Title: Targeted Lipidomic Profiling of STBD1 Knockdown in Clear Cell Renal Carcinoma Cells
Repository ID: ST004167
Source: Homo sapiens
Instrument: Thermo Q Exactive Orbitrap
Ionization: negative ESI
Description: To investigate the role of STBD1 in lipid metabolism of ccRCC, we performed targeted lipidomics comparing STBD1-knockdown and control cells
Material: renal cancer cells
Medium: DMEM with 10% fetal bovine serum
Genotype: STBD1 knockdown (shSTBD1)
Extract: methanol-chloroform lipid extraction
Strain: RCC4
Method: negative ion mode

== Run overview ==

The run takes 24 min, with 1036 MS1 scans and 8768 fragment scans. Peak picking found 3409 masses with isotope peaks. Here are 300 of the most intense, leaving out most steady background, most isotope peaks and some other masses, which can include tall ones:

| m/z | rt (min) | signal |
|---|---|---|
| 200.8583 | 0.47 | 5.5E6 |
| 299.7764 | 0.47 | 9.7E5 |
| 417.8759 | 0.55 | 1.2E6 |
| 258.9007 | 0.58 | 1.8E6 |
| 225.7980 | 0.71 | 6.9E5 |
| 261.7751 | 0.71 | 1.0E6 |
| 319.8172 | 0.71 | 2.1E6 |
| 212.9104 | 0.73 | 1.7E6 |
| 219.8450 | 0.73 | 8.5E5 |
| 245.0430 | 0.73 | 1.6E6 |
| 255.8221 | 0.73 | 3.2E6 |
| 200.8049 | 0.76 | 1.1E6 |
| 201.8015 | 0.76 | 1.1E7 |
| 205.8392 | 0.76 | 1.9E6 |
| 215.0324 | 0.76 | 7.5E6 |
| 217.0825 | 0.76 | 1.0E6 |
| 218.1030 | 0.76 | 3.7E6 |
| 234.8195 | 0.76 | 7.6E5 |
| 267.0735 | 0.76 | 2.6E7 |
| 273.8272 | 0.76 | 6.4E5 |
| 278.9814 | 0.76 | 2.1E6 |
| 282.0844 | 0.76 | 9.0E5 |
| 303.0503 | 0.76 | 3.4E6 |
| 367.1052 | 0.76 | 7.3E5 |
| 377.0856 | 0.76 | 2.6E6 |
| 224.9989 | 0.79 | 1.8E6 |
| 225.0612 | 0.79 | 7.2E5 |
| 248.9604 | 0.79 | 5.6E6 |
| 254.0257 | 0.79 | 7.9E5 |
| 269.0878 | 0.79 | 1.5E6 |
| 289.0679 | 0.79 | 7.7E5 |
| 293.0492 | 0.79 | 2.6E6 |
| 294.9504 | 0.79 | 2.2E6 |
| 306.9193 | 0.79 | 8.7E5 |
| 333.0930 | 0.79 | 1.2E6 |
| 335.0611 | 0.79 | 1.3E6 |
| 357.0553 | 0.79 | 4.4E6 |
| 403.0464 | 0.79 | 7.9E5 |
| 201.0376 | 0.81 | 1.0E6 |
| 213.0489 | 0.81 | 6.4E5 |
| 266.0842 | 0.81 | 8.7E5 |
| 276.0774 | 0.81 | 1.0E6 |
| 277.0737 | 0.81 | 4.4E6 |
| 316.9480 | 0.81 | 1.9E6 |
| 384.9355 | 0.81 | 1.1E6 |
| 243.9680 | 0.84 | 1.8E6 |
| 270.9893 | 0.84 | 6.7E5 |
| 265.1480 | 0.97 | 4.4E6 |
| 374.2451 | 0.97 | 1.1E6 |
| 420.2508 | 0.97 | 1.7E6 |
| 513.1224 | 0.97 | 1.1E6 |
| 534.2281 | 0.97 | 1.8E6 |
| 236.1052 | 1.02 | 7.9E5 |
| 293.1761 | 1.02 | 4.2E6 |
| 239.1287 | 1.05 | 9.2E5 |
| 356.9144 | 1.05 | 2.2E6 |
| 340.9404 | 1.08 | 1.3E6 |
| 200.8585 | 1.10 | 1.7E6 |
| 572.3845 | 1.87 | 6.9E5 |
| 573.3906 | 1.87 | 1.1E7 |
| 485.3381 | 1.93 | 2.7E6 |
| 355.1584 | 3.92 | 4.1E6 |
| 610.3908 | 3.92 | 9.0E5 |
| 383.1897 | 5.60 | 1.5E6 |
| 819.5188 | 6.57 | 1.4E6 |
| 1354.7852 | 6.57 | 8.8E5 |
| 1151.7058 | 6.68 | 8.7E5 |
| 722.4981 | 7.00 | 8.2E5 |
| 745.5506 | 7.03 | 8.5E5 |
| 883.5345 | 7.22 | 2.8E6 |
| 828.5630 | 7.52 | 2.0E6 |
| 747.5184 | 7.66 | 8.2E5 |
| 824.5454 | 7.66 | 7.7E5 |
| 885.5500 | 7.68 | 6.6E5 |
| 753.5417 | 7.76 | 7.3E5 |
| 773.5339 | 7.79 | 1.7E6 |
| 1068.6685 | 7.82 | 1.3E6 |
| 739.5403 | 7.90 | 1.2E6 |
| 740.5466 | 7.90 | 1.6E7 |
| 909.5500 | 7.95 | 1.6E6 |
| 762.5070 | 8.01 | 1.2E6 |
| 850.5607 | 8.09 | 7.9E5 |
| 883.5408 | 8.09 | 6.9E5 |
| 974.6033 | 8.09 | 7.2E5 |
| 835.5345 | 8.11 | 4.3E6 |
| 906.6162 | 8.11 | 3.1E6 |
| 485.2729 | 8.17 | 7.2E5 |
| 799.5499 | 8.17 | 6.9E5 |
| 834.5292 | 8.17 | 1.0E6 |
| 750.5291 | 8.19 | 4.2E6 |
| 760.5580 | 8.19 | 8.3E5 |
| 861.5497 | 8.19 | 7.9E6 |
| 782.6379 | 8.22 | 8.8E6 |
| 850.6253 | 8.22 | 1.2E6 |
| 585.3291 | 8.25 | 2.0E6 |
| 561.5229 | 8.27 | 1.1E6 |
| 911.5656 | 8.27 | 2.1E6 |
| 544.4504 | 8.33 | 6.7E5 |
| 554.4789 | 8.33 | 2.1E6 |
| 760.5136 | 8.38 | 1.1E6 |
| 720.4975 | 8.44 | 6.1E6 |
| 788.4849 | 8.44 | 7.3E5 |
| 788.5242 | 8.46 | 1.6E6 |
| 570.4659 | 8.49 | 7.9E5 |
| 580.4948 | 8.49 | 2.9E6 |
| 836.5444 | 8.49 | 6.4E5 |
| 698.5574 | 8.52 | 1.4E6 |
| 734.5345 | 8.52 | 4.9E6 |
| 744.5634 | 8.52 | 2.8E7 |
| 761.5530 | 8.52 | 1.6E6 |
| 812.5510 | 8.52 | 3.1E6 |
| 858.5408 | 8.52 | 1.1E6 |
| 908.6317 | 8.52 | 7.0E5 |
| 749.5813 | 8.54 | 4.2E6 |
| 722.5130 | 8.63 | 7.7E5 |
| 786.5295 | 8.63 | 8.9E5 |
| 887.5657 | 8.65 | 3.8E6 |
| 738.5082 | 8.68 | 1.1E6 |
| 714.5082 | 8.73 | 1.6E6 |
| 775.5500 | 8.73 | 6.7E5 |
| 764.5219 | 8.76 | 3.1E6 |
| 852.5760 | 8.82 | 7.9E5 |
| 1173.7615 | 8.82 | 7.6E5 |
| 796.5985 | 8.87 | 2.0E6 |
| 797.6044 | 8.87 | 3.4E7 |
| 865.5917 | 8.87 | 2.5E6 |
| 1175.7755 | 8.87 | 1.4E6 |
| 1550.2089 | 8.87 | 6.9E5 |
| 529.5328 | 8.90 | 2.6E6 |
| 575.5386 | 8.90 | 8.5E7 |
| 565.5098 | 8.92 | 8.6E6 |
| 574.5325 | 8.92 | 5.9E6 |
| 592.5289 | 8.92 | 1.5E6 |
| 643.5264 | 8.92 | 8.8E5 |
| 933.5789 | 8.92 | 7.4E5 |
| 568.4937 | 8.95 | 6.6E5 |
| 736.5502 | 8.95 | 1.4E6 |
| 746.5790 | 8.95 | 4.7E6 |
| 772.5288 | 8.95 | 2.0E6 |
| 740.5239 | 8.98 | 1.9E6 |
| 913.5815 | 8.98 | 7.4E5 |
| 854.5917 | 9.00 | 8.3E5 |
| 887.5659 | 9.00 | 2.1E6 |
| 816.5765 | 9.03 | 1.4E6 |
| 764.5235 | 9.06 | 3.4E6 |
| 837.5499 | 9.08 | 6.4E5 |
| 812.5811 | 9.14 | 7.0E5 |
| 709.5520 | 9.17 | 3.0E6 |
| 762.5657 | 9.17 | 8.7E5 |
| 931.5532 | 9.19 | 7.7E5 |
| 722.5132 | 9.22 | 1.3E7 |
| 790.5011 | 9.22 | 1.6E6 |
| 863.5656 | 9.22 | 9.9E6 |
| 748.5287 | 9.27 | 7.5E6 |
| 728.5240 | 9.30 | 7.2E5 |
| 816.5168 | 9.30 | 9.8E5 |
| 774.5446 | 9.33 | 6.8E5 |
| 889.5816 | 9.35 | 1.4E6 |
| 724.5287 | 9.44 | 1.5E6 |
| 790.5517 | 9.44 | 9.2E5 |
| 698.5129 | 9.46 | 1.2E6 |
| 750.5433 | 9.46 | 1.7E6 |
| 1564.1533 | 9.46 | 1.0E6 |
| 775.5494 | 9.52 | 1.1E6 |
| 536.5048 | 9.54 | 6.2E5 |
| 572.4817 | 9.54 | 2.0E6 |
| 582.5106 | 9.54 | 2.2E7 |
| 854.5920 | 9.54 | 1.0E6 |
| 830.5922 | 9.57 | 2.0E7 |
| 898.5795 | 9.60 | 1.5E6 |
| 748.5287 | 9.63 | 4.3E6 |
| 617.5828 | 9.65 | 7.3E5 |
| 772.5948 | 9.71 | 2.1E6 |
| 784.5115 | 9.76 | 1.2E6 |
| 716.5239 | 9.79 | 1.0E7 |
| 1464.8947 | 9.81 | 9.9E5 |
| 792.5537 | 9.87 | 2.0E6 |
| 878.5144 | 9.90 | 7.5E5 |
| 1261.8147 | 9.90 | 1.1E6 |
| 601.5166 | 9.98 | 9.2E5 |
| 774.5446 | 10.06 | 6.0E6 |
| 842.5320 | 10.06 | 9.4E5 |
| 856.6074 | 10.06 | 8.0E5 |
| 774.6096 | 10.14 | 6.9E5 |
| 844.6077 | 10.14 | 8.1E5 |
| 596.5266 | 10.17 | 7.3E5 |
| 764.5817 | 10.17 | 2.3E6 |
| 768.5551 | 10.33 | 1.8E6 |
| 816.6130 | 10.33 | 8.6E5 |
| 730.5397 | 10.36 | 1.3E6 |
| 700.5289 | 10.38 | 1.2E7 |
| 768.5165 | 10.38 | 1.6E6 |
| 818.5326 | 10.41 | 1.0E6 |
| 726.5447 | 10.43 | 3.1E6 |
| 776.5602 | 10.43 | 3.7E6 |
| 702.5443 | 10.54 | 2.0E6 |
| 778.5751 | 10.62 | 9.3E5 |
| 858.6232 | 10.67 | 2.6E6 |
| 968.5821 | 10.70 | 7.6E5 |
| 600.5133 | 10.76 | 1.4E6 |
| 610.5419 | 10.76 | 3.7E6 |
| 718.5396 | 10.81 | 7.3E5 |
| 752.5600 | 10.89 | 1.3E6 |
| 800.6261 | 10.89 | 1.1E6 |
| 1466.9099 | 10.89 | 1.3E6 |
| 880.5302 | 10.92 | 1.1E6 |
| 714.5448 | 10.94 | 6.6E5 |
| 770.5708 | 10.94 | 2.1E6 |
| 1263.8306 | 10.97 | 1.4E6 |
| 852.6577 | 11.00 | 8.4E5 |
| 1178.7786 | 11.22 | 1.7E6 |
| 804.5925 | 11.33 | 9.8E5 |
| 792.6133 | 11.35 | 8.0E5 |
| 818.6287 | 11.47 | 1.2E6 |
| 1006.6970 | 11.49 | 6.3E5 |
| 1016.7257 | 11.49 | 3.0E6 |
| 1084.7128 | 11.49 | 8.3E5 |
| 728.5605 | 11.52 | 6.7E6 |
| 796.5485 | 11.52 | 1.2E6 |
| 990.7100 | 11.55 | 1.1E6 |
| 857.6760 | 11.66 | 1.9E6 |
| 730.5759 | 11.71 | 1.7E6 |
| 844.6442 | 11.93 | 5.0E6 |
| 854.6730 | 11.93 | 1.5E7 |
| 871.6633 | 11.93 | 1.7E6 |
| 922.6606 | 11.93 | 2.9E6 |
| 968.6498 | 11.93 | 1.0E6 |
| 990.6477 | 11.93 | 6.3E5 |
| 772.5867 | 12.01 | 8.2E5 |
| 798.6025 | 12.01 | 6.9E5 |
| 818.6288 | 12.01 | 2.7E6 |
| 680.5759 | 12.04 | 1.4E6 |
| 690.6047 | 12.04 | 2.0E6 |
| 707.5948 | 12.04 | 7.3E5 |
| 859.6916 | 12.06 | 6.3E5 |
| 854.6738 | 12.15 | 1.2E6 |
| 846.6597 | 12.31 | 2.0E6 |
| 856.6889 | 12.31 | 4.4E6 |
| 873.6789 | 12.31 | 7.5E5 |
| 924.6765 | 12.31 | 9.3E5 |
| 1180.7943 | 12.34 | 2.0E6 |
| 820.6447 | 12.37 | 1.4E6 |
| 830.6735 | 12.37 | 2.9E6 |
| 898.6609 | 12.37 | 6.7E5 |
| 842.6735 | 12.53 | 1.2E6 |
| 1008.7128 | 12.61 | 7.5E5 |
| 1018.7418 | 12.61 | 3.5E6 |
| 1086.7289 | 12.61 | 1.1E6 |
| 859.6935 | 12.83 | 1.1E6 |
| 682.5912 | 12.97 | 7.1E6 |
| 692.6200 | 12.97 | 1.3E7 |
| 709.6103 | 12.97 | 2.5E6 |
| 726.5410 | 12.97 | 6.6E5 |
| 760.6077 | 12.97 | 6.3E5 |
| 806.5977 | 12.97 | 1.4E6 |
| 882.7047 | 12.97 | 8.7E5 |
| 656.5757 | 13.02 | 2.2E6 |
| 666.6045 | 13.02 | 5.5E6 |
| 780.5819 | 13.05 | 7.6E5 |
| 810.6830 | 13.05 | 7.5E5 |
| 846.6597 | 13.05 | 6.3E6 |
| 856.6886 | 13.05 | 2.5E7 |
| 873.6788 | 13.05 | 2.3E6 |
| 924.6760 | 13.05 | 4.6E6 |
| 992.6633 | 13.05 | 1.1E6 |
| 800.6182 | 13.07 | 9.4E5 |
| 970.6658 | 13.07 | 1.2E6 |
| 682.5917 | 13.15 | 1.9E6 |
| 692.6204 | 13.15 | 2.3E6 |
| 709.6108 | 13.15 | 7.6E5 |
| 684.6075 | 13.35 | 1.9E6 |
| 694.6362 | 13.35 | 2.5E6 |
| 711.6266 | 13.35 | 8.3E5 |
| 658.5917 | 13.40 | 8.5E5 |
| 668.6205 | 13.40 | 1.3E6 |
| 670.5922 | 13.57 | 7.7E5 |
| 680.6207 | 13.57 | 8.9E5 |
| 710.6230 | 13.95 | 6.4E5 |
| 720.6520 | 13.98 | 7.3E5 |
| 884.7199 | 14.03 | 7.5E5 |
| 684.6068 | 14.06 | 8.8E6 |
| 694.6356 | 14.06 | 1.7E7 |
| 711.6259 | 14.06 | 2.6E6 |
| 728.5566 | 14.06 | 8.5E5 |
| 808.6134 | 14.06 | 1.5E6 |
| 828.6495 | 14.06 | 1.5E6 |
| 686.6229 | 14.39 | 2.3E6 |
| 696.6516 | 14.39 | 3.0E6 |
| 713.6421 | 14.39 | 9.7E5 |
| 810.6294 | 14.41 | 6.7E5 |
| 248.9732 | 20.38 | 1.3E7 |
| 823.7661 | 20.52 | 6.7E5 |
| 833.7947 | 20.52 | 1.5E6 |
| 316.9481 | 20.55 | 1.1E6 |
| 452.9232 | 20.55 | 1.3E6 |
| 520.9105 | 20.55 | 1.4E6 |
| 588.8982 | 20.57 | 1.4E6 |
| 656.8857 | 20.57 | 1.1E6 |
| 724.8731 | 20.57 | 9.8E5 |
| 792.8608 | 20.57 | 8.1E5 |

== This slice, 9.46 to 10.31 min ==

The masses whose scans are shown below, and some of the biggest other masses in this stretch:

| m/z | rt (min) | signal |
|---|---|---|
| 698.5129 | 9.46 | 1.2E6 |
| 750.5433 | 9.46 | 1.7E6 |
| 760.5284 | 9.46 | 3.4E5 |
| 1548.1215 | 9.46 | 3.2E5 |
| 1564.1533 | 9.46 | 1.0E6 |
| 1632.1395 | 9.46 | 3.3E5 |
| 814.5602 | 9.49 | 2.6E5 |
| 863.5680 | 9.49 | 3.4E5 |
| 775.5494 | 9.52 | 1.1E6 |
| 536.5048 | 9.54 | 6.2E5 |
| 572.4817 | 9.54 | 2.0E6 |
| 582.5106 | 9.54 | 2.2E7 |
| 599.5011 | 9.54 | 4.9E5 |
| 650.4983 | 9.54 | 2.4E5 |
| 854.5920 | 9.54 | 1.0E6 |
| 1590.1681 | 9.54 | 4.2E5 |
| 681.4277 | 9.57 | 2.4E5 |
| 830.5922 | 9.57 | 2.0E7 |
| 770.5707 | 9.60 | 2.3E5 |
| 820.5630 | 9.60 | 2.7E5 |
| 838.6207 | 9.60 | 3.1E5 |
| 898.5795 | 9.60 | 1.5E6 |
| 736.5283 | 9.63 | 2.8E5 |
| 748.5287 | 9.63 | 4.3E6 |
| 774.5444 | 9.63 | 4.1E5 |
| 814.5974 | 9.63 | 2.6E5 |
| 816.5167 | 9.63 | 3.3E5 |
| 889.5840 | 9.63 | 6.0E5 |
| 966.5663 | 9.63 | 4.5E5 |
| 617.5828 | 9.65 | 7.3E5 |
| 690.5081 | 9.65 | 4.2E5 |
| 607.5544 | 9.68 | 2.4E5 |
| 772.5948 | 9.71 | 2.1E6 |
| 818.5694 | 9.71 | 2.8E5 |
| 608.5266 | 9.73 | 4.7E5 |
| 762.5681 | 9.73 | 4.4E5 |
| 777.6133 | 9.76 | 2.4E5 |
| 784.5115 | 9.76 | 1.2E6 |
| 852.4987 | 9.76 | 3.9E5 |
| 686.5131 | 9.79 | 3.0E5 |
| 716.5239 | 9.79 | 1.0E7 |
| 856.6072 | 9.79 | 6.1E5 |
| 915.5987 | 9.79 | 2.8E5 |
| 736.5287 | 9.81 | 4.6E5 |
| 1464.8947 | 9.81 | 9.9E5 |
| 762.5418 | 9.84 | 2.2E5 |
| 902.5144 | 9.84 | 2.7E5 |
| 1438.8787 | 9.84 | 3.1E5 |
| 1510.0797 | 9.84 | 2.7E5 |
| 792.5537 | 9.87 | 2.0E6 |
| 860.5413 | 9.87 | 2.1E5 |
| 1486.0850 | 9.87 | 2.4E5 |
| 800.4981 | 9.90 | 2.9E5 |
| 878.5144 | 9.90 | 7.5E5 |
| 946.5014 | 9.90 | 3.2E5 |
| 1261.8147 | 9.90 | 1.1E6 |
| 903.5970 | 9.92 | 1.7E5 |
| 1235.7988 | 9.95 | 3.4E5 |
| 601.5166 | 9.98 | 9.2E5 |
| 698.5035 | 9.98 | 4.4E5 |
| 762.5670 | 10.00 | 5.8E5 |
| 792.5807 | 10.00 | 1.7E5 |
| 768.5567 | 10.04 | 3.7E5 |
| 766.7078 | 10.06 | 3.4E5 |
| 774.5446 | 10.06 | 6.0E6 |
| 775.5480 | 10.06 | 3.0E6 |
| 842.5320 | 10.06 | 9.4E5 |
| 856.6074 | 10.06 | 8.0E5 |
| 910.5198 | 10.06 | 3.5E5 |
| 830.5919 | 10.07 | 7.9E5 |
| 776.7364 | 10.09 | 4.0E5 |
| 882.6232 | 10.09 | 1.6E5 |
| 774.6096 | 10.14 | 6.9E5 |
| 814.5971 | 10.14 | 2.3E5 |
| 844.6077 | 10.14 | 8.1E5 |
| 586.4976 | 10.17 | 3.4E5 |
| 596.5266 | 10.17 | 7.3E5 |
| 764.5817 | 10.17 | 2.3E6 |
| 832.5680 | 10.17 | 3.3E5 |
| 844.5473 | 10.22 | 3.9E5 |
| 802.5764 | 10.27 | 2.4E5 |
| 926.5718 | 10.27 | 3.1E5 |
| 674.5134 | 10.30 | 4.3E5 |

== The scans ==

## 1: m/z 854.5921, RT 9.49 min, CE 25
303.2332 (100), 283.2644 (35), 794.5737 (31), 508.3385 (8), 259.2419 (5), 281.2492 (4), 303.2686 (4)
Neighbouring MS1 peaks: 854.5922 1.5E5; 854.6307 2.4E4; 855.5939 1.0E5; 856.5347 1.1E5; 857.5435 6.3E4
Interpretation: Lipid: PC 18:0_20:4 (C46H84NO8P, [M+HCOO]-).
Assigned peaks: 303.2686: C21H35O-; 303.2332: C20H31O2-; 283.2644: C18H35O2-; 281.2492: C18H33O2-

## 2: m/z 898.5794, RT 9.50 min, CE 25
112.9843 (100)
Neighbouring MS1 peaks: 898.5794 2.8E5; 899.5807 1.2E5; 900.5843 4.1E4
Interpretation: The ion is C46H86NNaO12P-. This ion alone may not settle the call.

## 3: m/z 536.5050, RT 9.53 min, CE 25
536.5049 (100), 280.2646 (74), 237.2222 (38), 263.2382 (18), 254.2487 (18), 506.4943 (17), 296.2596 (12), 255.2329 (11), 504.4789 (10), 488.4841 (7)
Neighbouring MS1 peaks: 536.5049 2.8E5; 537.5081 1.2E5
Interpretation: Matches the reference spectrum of Cer 34:1;O2: C34H67NO3, ion [M-H]-. Class: ceramide.
Assigned peaks: 536.5049: precursor; 506.4943: C33H64NO2-; 504.4789: C33H62NO2-; 488.4841: C33H62NO-; 296.2596: C18H34NO2-; 280.2646: C18H34NO-; 263.2382: C18H31O-; 255.2329: C16H31O2-; 254.2487: C16H32NO-; 237.2222: C16H29O-

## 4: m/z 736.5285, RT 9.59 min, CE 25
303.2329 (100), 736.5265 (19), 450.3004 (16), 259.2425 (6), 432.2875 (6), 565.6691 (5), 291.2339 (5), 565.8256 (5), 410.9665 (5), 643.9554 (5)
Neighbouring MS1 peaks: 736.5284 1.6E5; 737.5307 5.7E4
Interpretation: Ion formula probably C42H75NO7P-.
Assigned peaks: 736.5265: precursor; 432.2875: C22H43NO5P-; 303.2329: C20H31O2-; 259.2425: C19H31-

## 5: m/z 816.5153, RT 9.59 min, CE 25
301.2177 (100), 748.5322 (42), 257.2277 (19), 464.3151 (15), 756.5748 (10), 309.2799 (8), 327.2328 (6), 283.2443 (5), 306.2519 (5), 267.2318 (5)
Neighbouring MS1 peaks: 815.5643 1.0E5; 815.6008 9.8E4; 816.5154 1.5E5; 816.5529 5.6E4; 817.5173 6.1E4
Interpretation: Lipid PE O-38:6 (C43H76NO7P, [M-H+HCOONa]-); chains and positions are not fixed. This ion alone may not settle the call.
Assigned peaks: 327.2328: C22H31O2-; 309.2799: C20H37O2-; 301.2177: C20H29O2-; 267.2318: C17H31O2-; 257.2277: C19H29-

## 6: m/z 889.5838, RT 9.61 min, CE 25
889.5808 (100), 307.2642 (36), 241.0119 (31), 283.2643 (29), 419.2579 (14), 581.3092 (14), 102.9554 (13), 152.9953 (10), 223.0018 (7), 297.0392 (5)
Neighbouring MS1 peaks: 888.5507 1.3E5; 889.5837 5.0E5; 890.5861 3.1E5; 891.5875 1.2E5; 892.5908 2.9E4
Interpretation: PI 18:0_20:2, C47H87O13P, [M-H]-; phosphatidylinositol by its class-specific fragments.
Assigned peaks: 889.5808: precursor; 581.3092: C27H50O11P-; 419.2579: C28H35O3-; 307.2642: C20H35O2-; 283.2643: C18H35O2-; 241.0119: C6H10O8P-; 223.0018: C6H8O7P-; 152.9953: C3H6O5P-

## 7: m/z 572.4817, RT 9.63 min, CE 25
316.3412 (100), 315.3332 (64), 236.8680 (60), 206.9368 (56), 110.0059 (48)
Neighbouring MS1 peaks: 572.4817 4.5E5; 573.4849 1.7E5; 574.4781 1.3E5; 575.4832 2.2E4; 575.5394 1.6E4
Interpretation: Appears at about the same time as scan 3, and together they fit one molecule, C34H67NO3, as [M-H]- there and [M+Cl]- here. The ion is then C34H67ClNO3-.

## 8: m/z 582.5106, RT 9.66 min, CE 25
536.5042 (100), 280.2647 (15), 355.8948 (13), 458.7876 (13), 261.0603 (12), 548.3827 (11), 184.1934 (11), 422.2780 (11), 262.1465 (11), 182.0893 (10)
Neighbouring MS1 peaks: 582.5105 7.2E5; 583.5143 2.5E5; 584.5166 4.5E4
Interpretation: Comes out with scan 3, and together they fit one molecule, C34H67NO3, as [M-H]- there and [M+HCOO]- here. So this ion is probably C35H68NO5-.
Assigned peaks: 536.5042: C34H66NO3-; 280.2647: C18H34NO-

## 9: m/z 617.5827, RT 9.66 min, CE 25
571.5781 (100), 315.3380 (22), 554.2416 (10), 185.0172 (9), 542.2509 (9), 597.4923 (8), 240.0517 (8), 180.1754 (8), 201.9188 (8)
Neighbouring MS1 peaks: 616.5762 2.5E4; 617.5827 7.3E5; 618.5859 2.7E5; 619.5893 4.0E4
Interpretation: Ranked ion formulas (unconfirmed): C36H77N2O5- 0.54. If C36H77N2O5-: fragment formulas: 571.5781 C35H75N2O3-, 315.3380 C19H43N2O-, 180.1754 C12H22N-. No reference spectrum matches.

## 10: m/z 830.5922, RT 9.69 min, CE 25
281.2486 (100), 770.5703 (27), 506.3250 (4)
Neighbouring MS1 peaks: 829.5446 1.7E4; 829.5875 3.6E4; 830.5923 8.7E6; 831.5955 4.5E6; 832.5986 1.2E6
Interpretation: The fragments point to phosphatidylcholine: PC 18:1_18:1, C44H84NO8P, [M+HCOO]-. Chain lengths come from the fragments; sn-positions and double-bond positions are open.
Assigned peaks: 770.5703: C43H81NO8P-; 506.3250: C25H49NO7P-; 281.2486: C18H33O2-

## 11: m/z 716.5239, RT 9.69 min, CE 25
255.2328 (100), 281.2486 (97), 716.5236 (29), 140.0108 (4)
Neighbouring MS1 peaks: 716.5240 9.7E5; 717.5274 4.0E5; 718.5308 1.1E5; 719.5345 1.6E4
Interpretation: phosphatidylethanolamine; PE 16:0_18:1; C39H76NO8P; [M-H]-. Double-bond positions are not determined.
Assigned peaks: 716.5236: precursor; 281.2486: C18H33O2-; 255.2328: C16H31O2-; 140.0108: C2H7NO4P-

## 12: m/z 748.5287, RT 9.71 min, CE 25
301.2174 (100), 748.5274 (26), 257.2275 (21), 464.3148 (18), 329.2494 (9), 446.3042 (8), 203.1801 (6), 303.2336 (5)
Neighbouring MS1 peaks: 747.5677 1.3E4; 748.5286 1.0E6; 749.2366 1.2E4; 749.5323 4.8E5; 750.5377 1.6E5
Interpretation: Elutes with scan 5, and the two masses fit one molecule, C43H76NO7P, as [M-H+HCOONa]- there and [M-H]- here. That would make the ion C43H75NO7P-.
Assigned peaks: 748.5274: precursor; 464.3148: C23H47NO6P-; 446.3042: C23H45NO5P-; 329.2494: C22H33O2-; 303.2336: C20H31O2-; 301.2174: C20H29O2-; 257.2275: C19H29-; 203.1801: C15H23-

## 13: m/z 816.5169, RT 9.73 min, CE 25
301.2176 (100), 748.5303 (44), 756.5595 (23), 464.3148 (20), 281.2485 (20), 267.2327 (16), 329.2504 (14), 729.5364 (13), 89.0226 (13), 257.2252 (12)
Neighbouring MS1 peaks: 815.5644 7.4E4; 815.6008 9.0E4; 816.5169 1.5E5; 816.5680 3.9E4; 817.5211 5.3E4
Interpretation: Lipid PE O-38:6 (C43H76NO7P, [M-H+HCOONa]-); chains and positions are not fixed. This ion alone may not settle the call.
Assigned peaks: 748.5303: C43H75NO7P-; 301.2176: C20H29O2-; 281.2485: C18H33O2-; 267.2327: C17H31O2-

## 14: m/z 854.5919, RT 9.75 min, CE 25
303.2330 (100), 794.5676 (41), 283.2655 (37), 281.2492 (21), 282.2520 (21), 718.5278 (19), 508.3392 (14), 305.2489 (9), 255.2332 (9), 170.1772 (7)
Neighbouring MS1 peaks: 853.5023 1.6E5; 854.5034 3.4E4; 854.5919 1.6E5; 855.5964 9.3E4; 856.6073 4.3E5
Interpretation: [M+HCOO]- of PC 18:0_20:4, C46H84NO8P (rule-based lipid annotation). Double-bond positions are not determined.
Assigned peaks: 508.3392: C25H51NO7P-; 305.2489: C20H33O2-; 303.2330: C20H31O2-; 281.2492: C18H33O2-; 255.2332: C16H31O2-

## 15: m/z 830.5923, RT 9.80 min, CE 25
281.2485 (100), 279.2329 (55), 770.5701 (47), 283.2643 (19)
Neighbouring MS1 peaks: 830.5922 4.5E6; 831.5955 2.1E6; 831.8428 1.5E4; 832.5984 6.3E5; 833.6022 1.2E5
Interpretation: The fragments point to phosphatidylcholine: PC 18:1_18:1, C44H84NO8P, [M+HCOO]-. Chain lengths come from the fragments; sn-positions and double-bond positions are open.
Assigned peaks: 770.5701: C43H81NO8P-; 283.2643: C18H35O2-; 281.2485: C18H33O2-; 279.2329: C18H31O2-

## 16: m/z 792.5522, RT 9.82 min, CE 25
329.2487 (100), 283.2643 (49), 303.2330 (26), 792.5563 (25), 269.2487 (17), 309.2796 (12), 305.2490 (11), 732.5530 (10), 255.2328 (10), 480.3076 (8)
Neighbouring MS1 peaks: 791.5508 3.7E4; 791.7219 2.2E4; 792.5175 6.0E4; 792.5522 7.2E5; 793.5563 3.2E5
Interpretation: [M-H]- of PE 18:0_22:5, C45H80NO8P (rule-based lipid annotation).
Assigned peaks: 792.5563: precursor; 329.2487: C22H33O2-; 309.2796: C20H37O2-; 305.2490: C20H33O2-; 303.2330: C20H31O2-; 283.2643: C18H35O2-; 269.2487: C17H33O2-; 255.2328: C16H31O2-

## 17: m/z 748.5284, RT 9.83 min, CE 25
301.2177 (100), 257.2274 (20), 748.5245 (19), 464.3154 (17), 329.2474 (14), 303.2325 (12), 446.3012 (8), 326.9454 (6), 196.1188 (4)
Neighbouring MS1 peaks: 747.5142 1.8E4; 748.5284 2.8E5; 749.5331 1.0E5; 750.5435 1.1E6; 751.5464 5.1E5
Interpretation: This mass peaks at the same time as that of scan 5, and the two masses fit one molecule, C43H76NO7P, as [M-H+HCOONa]- there and [M-H]- here. The ion is then C43H75NO7P-.
Assigned peaks: 748.5245: precursor; 464.3154: C23H47NO6P-; 303.2325: C20H31O2-; 301.2177: C20H29O2-; 257.2274: C19H29-

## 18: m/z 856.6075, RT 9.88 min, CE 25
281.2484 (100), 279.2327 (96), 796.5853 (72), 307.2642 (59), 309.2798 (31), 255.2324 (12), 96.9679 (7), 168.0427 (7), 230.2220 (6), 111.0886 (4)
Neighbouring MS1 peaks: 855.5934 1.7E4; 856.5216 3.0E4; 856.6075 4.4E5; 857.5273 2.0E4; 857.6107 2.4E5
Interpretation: Level 3: PC 38:3 | C46H86NO8P | [M+HCOO]-. Only the total of carbons and double bonds is known.
Assigned peaks: 796.5853: C45H83NO8P-; 309.2798: C20H37O2-; 307.2642: C20H35O2-; 281.2484: C18H33O2-; 279.2327: C18H31O2-; 255.2324: C16H31O2-; 168.0427: C4H11NO4P-

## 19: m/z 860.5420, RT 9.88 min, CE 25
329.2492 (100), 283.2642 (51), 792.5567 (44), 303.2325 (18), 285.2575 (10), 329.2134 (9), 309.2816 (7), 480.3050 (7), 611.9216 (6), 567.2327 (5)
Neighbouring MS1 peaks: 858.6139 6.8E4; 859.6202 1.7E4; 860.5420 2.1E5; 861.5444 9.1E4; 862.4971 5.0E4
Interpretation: Comes out with scan 16, and together they fit one molecule, C45H80NO8P, as [M-H]- there and [M-H+HCOONa]- here. Lipid PE 40:5 (C45H80NO8P, [M-H+HCOONa]-); chains and positions are not fixed. This ion alone may not settle the call.
Assigned peaks: 792.5567: C45H79NO8P-; 567.2327: C26H41NaO10P-; 329.2492: C22H33O2-; 303.2325: C20H31O2-; 283.2642: C18H35O2-

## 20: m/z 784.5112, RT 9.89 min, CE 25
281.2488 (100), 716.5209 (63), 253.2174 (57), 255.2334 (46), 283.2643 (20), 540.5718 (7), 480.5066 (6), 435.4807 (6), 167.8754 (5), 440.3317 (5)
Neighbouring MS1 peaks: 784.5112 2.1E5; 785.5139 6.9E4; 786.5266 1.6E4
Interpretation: Comes out with scan 11, and together they fit one molecule, C39H76NO8P, as [M-H]- there and [M-H+HCOONa]- here. Lipid PE 34:1 (C39H76NO8P, [M-H+HCOONa]-); chains and positions are not fixed. This ion alone may not settle the call.
Assigned peaks: 540.5718: C35H74NO2-; 283.2643: C18H35O2-; 281.2488: C18H33O2-; 255.2334: C16H31O2-; 253.2174: C16H29O2-

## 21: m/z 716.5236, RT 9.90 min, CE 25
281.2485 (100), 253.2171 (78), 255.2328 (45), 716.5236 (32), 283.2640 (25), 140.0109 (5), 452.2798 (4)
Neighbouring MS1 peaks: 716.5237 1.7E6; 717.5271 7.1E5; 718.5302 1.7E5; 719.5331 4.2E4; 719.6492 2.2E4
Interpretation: PE 34:1, C39H76NO8P, [M-H]-; phosphatidylethanolamine by its class-specific fragments.
Assigned peaks: 716.5236: precursor; 283.2640: C18H35O2-; 281.2485: C18H33O2-; 255.2328: C16H31O2-; 253.2171: C16H29O2-; 140.0109: C2H7NO4P-

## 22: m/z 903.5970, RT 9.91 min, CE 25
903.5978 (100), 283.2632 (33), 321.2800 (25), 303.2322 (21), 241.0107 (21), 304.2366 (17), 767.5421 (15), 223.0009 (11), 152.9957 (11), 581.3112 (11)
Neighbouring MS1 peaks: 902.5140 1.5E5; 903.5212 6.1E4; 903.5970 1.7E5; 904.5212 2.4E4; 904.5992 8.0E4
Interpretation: [M-H]- of PI 18:0_21:2, C48H89O13P (rule-based lipid annotation).
Assigned peaks: 903.5978: precursor; 767.5421: C40H80O11P-; 321.2800: C21H37O2-; 303.2322: C20H31O2-; 283.2632: C18H35O2-; 223.0009: C6H8O7P-; 152.9957: C3H6O5P-

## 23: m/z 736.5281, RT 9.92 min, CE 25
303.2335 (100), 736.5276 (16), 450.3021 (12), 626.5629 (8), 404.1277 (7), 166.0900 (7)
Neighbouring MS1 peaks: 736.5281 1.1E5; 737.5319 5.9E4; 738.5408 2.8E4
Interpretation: Likely formula C42H76NO7P ([M-H]-, ion C42H75NO7P-). Likely class: Glycerophospholipids.
Assigned peaks: 736.5276: precursor; 303.2335: C20H31O2-

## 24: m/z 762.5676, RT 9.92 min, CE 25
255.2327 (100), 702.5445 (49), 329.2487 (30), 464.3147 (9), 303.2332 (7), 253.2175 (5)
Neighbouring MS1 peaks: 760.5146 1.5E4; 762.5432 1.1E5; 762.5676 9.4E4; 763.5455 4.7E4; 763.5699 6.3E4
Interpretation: The ion is C41H81NO9P-. Likely class: Glycerophospholipids.
Assigned peaks: 702.5445: C39H77NO7P-; 464.3147: C23H47NO6P-; 329.2487: C22H33O2-; 303.2332: C20H31O2-; 255.2327: C16H31O2-; 253.2175: C16H29O2-

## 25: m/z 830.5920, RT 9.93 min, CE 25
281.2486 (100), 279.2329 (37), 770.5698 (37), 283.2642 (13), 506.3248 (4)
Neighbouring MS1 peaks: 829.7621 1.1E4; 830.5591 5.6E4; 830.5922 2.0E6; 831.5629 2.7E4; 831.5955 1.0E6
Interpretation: Fragments are those of a phosphatidylcholine. Mass fits PC 18:1_18:1, C44H84NO8P, as [M+HCOO]-.
Assigned peaks: 770.5698: C43H81NO8P-; 506.3248: C25H49NO7P-; 283.2642: C18H35O2-; 281.2486: C18H33O2-; 279.2329: C18H31O2-

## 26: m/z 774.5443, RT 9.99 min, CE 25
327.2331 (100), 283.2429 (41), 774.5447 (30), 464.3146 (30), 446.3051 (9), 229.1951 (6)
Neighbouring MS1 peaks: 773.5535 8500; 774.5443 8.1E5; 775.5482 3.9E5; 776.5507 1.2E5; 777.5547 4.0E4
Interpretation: The ion is C45H77NO7P-. Likely class: Glycerophospholipids.
Assigned peaks: 774.5447: precursor; 464.3146: C23H47NO6P-; 446.3051: C23H45NO5P-; 327.2331: C22H31O2-; 283.2429: C21H31-; 229.1951: C17H25-

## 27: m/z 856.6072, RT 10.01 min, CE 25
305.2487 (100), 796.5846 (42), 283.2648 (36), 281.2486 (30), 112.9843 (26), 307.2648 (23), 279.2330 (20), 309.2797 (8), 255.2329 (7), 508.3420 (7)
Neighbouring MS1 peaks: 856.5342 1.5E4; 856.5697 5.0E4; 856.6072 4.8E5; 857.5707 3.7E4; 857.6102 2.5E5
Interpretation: phosphatidylcholine; PC 38:3; C46H86NO8P; [M+HCOO]-.
Assigned peaks: 796.5846: C45H83NO8P-; 508.3420: C25H51NO7P-; 309.2797: C20H37O2-; 307.2648: C20H35O2-; 305.2487: C20H33O2-; 283.2648: C18H35O2-; 281.2486: C18H33O2-; 279.2330: C18H31O2-; 255.2329: C16H31O2-

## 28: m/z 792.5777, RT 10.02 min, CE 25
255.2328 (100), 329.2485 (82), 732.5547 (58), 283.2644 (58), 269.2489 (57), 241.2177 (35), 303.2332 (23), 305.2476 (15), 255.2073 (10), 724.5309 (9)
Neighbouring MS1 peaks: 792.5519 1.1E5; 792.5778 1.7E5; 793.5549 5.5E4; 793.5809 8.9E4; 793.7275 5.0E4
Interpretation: Level 3: PC 33:0 | C41H82NO8P | [M+HCOO]-.
Assigned peaks: 732.5547: C40H79NO8P-; 329.2485: C22H33O2-; 305.2476: C20H33O2-; 303.2332: C20H31O2-; 283.2644: C18H35O2-; 269.2489: C17H33O2-; 255.2328: C16H31O2-; 241.2177: C15H29O2-

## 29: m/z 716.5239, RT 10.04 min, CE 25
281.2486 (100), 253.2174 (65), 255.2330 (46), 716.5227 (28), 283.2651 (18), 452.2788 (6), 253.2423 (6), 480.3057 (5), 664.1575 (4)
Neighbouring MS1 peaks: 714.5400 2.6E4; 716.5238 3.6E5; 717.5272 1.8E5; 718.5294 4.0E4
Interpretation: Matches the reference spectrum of PE 34:1: C39H76NO8P, ion [M-H]-. Belongs to phosphatidylethanolamine.
Assigned peaks: 716.5227: precursor; 452.2788: C21H43NO7P-; 281.2486: C18H33O2-; 255.2330: C16H31O2-; 253.2174: C16H29O2-

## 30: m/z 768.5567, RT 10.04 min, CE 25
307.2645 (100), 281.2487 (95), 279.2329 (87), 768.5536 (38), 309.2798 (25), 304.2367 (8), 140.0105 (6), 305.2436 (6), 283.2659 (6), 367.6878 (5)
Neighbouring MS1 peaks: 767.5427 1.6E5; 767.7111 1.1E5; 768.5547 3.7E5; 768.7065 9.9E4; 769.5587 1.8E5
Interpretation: The fragments point to phosphatidylethanolamine: PE 18:1_20:2, C43H80NO8P, [M-H]-.
Assigned peaks: 768.5536: precursor; 309.2798: C20H37O2-; 307.2645: C20H35O2-; 281.2487: C18H33O2-; 279.2329: C18H31O2-

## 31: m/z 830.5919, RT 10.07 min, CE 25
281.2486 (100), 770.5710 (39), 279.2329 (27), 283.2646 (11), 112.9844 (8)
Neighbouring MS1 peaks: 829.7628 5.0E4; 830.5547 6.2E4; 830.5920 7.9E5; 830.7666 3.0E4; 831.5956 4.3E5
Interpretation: Lipid: PC 18:1_18:1 (C44H84NO8P, [M+HCOO]-).
Assigned peaks: 770.5710: C43H81NO8P-; 283.2646: C18H35O2-; 281.2486: C18H33O2-; 279.2329: C18H31O2-

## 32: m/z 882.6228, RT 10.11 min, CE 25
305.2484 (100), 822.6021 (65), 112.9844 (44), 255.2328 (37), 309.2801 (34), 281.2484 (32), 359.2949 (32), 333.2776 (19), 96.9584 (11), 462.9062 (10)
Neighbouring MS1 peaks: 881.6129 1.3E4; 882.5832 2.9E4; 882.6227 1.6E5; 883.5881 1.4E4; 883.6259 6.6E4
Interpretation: Level 3: PC 40:4 | C48H88NO8P | [M+HCOO]-.
Assigned peaks: 822.6021: C47H85NO8P-; 359.2949: C24H39O2-; 309.2801: C20H37O2-; 305.2484: C20H33O2-; 281.2484: C18H33O2-; 255.2328: C16H31O2-

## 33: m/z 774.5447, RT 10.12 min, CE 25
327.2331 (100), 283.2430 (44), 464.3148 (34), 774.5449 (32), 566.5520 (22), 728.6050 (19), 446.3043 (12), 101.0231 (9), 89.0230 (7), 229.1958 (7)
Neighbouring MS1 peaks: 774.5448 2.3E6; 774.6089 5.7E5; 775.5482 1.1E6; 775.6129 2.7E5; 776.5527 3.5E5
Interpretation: The ion is C45H77NO7P-. Likely class: Glycerophospholipids.
Assigned peaks: 774.5449: precursor; 566.5520: C36H72NO3-; 464.3148: C23H47NO6P-; 446.3043: C23H45NO5P-; 327.2331: C22H31O2-; 283.2430: C21H31-; 229.1958: C17H25-

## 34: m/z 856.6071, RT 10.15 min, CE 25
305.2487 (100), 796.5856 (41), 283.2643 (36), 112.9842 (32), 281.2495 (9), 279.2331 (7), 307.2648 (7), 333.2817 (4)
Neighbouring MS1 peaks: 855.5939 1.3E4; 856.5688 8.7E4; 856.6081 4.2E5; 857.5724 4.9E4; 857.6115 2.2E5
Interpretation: phosphatidylcholine; PC 18:0_20:3; C46H86NO8P; [M+HCOO]-. Double-bond positions are not determined.
Assigned peaks: 796.5856: C45H83NO8P-; 307.2648: C20H35O2-; 305.2487: C20H33O2-; 283.2643: C18H35O2-; 279.2331: C18H31O2-

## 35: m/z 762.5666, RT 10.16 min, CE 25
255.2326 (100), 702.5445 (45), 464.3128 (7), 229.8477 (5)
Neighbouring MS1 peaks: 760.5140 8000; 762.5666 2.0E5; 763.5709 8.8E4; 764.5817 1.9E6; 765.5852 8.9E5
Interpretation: The ion is C41H81NO9P-. Likely class: Glycerophospholipids.
Assigned peaks: 702.5445: C39H77NO7P-; 255.2326: C16H31O2-

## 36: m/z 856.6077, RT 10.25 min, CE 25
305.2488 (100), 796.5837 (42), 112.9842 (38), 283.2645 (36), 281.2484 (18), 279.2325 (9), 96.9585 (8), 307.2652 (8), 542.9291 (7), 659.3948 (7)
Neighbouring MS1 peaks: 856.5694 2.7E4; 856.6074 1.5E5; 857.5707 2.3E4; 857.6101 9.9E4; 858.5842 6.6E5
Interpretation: Lipid: PC 18:0_20:3 (C46H86NO8P, [M+HCOO]-). Double-bond positions are not determined.
Assigned peaks: 796.5837: C45H83NO8P-; 305.2488: C20H33O2-; 283.2645: C18H35O2-; 281.2484: C18H33O2-; 279.2325: C18H31O2-

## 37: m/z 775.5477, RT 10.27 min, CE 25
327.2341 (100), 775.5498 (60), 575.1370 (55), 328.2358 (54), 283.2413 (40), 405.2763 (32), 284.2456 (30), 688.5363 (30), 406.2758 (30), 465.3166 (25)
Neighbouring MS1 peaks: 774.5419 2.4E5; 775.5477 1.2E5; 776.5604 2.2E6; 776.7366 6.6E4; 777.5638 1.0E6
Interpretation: The ion is C45H77NO7P-. What was isolated is the M+1 isotope of that ion.

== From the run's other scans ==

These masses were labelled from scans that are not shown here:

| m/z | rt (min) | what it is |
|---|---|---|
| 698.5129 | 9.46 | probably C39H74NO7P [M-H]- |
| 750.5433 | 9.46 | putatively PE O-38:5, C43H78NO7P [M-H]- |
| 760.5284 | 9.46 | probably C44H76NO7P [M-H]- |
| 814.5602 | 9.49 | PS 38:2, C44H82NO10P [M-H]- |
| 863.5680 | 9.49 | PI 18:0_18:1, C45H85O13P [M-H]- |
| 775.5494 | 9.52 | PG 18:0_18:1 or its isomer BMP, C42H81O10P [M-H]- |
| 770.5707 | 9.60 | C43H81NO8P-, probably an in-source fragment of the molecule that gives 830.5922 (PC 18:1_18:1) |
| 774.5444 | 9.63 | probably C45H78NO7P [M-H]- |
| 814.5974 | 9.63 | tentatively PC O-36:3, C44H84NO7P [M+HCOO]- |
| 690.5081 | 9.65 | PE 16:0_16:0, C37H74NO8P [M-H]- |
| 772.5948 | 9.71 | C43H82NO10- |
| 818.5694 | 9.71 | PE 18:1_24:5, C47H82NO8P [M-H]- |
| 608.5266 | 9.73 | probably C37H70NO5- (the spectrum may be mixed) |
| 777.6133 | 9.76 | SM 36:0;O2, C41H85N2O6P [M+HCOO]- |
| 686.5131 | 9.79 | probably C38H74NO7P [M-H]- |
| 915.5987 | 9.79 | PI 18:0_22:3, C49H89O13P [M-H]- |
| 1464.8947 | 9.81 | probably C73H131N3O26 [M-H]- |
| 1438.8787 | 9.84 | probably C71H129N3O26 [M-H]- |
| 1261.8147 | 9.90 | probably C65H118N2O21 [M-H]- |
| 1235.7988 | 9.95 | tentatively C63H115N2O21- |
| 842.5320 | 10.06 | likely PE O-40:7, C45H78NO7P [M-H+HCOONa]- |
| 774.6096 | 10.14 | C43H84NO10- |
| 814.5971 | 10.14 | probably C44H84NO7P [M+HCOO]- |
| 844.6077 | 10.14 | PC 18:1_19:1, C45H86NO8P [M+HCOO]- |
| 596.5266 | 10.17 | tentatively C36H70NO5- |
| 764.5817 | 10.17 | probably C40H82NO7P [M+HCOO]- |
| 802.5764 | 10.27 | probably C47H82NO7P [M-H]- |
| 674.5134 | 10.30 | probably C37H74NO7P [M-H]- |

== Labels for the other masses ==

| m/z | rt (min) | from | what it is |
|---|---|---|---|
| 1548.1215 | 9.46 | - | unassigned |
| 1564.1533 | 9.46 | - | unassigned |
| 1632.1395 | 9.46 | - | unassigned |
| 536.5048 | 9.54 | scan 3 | putatively Cer 34:1;O2, C34H67NO3 [M-H]- |
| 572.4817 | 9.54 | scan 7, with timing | probably [M+Cl]- of the molecule that gives 536.5048 (putatively Cer 34:1;O2) |
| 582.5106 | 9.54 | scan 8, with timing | probably [M+HCOO]- of the molecule that gives 536.5048 (putatively Cer 34:1;O2) |
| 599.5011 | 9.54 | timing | probably [M+NO3]- of the molecule that gives 536.5048 (putatively Cer 34:1;O2) |
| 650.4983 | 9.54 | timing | probably [M+CF3COO]- of the molecule that gives 536.5048 (putatively Cer 34:1;O2) |
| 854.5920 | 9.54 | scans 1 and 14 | PC 18:0_20:4, C46H84NO8P [M+HCOO]- |
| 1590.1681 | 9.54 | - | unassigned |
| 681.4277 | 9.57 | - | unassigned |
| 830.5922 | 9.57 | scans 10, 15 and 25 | PC 18:1_18:1, C44H84NO8P [M+HCOO]- |
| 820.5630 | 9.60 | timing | probably [M+Cl]- of the molecule that gives 830.5922 (PC 18:1_18:1) |
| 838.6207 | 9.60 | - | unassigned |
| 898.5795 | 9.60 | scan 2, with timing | probably [M+HCOO+HCOONa]- of the molecule that gives 830.5922 (PC 18:1_18:1) |
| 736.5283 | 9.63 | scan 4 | tentatively C42H75NO7P- |
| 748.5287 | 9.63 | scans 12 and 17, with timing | probably [M-H]- of the molecule that gives 816.5167 (likely PE O-38:6) |
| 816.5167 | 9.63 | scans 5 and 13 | likely PE O-38:6, C43H76NO7P [M-H+HCOONa]- |
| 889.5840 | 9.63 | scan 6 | PI 18:0_20:2, C47H87O13P [M-H]- |
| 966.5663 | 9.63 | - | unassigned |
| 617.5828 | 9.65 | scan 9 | unassigned |
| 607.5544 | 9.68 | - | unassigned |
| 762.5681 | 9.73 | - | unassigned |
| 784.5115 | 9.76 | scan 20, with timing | probably [M-H+HCOONa]- of the molecule that gives 716.5239 (PE 16:0_18:1) |
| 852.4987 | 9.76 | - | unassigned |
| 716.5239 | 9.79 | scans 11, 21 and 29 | PE 16:0_18:1, C39H76NO8P [M-H]- |
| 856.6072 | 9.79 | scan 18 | PC 38:3, C46H86NO8P [M+HCOO]- |
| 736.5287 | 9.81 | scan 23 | probably C42H76NO7P [M-H]- |
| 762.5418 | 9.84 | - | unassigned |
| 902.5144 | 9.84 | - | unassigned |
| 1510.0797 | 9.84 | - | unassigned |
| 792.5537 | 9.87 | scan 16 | PE 18:0_22:5, C45H80NO8P [M-H]- |
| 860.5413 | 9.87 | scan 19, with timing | probably [M-H+HCOONa]- of the molecule that gives 792.5537 (PE 18:0_22:5) |
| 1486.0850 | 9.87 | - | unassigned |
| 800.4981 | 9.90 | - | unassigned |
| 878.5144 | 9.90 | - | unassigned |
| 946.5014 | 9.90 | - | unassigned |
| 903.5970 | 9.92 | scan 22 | PI 18:0_21:2, C48H89O13P [M-H]- |
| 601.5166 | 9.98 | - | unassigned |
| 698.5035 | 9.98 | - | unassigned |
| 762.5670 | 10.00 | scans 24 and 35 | C41H81NO9P- |
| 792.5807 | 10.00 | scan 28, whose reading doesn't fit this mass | unassigned |
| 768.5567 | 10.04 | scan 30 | PE 18:1_20:2, C43H80NO8P [M-H]- |
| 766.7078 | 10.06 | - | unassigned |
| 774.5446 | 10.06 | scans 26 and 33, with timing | probably [M-H]- of the molecule that gives 842.5320 (likely PE O-40:7) |
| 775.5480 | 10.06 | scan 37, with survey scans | probably an isotope peak of 774.5446 |
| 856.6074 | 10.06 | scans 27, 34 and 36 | PC 38:3, C46H86NO8P [M+HCOO]- |
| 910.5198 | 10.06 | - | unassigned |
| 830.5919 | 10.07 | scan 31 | PC 18:1_18:1, C44H84NO8P [M+HCOO]- |
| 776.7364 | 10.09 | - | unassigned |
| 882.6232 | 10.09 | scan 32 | PC 40:4, C48H88NO8P [M+HCOO]- |
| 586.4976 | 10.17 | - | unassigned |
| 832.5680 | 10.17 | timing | probably [M+HCOO+HCOONa]- of the molecule that gives 764.5817 (C40H82NO7P) |
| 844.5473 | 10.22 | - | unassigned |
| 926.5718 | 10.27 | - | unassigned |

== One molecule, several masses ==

- At 9.54 min, 5 masses probably come from one molecule, putatively Cer 34:1;O2 (C34H67NO3): 536.5048 [M-H]-, 582.5106 [M+HCOO]-, 572.4817 [M+Cl]-, 599.5011 [M+NO3]- and 650.4983 [M+CF3COO]-.
- At 9.57 min, 4 masses probably come from one molecule, PC 18:1_18:1 (C44H84NO8P): 830.5922 [M+HCOO]-, 820.5630 [M+Cl]-, 898.5795 [M+HCOO+HCOONa]- and 770.5707 fragment.
- At 9.63 min, 2 masses probably come from one molecule, likely PE O-38:6 (C43H76NO7P): 816.5167 [M-H+HCOONa]- and 748.5287 [M-H]-.
- At 9.79 min, 2 masses probably come from one molecule, PE 16:0_18:1 (C39H76NO8P): 716.5239 [M-H]- and 784.5115 [M-H+HCOONa]-.
- At 9.87 min, 2 masses probably come from one molecule, PE 18:0_22:5 (C45H80NO8P): 792.5537 [M-H]- and 860.5413 [M-H+HCOONa]-.
- At 10.06 min, 2 masses probably come from one molecule, likely PE O-40:7 (C45H78NO7P): 842.5320 [M-H+HCOONa]- and 774.5446 [M-H]-.
- At 10.17 min, 2 masses probably come from one molecule, C40H82NO7P: 764.5817 [M+HCOO]- and 832.5680 [M+HCOO+HCOONa]-.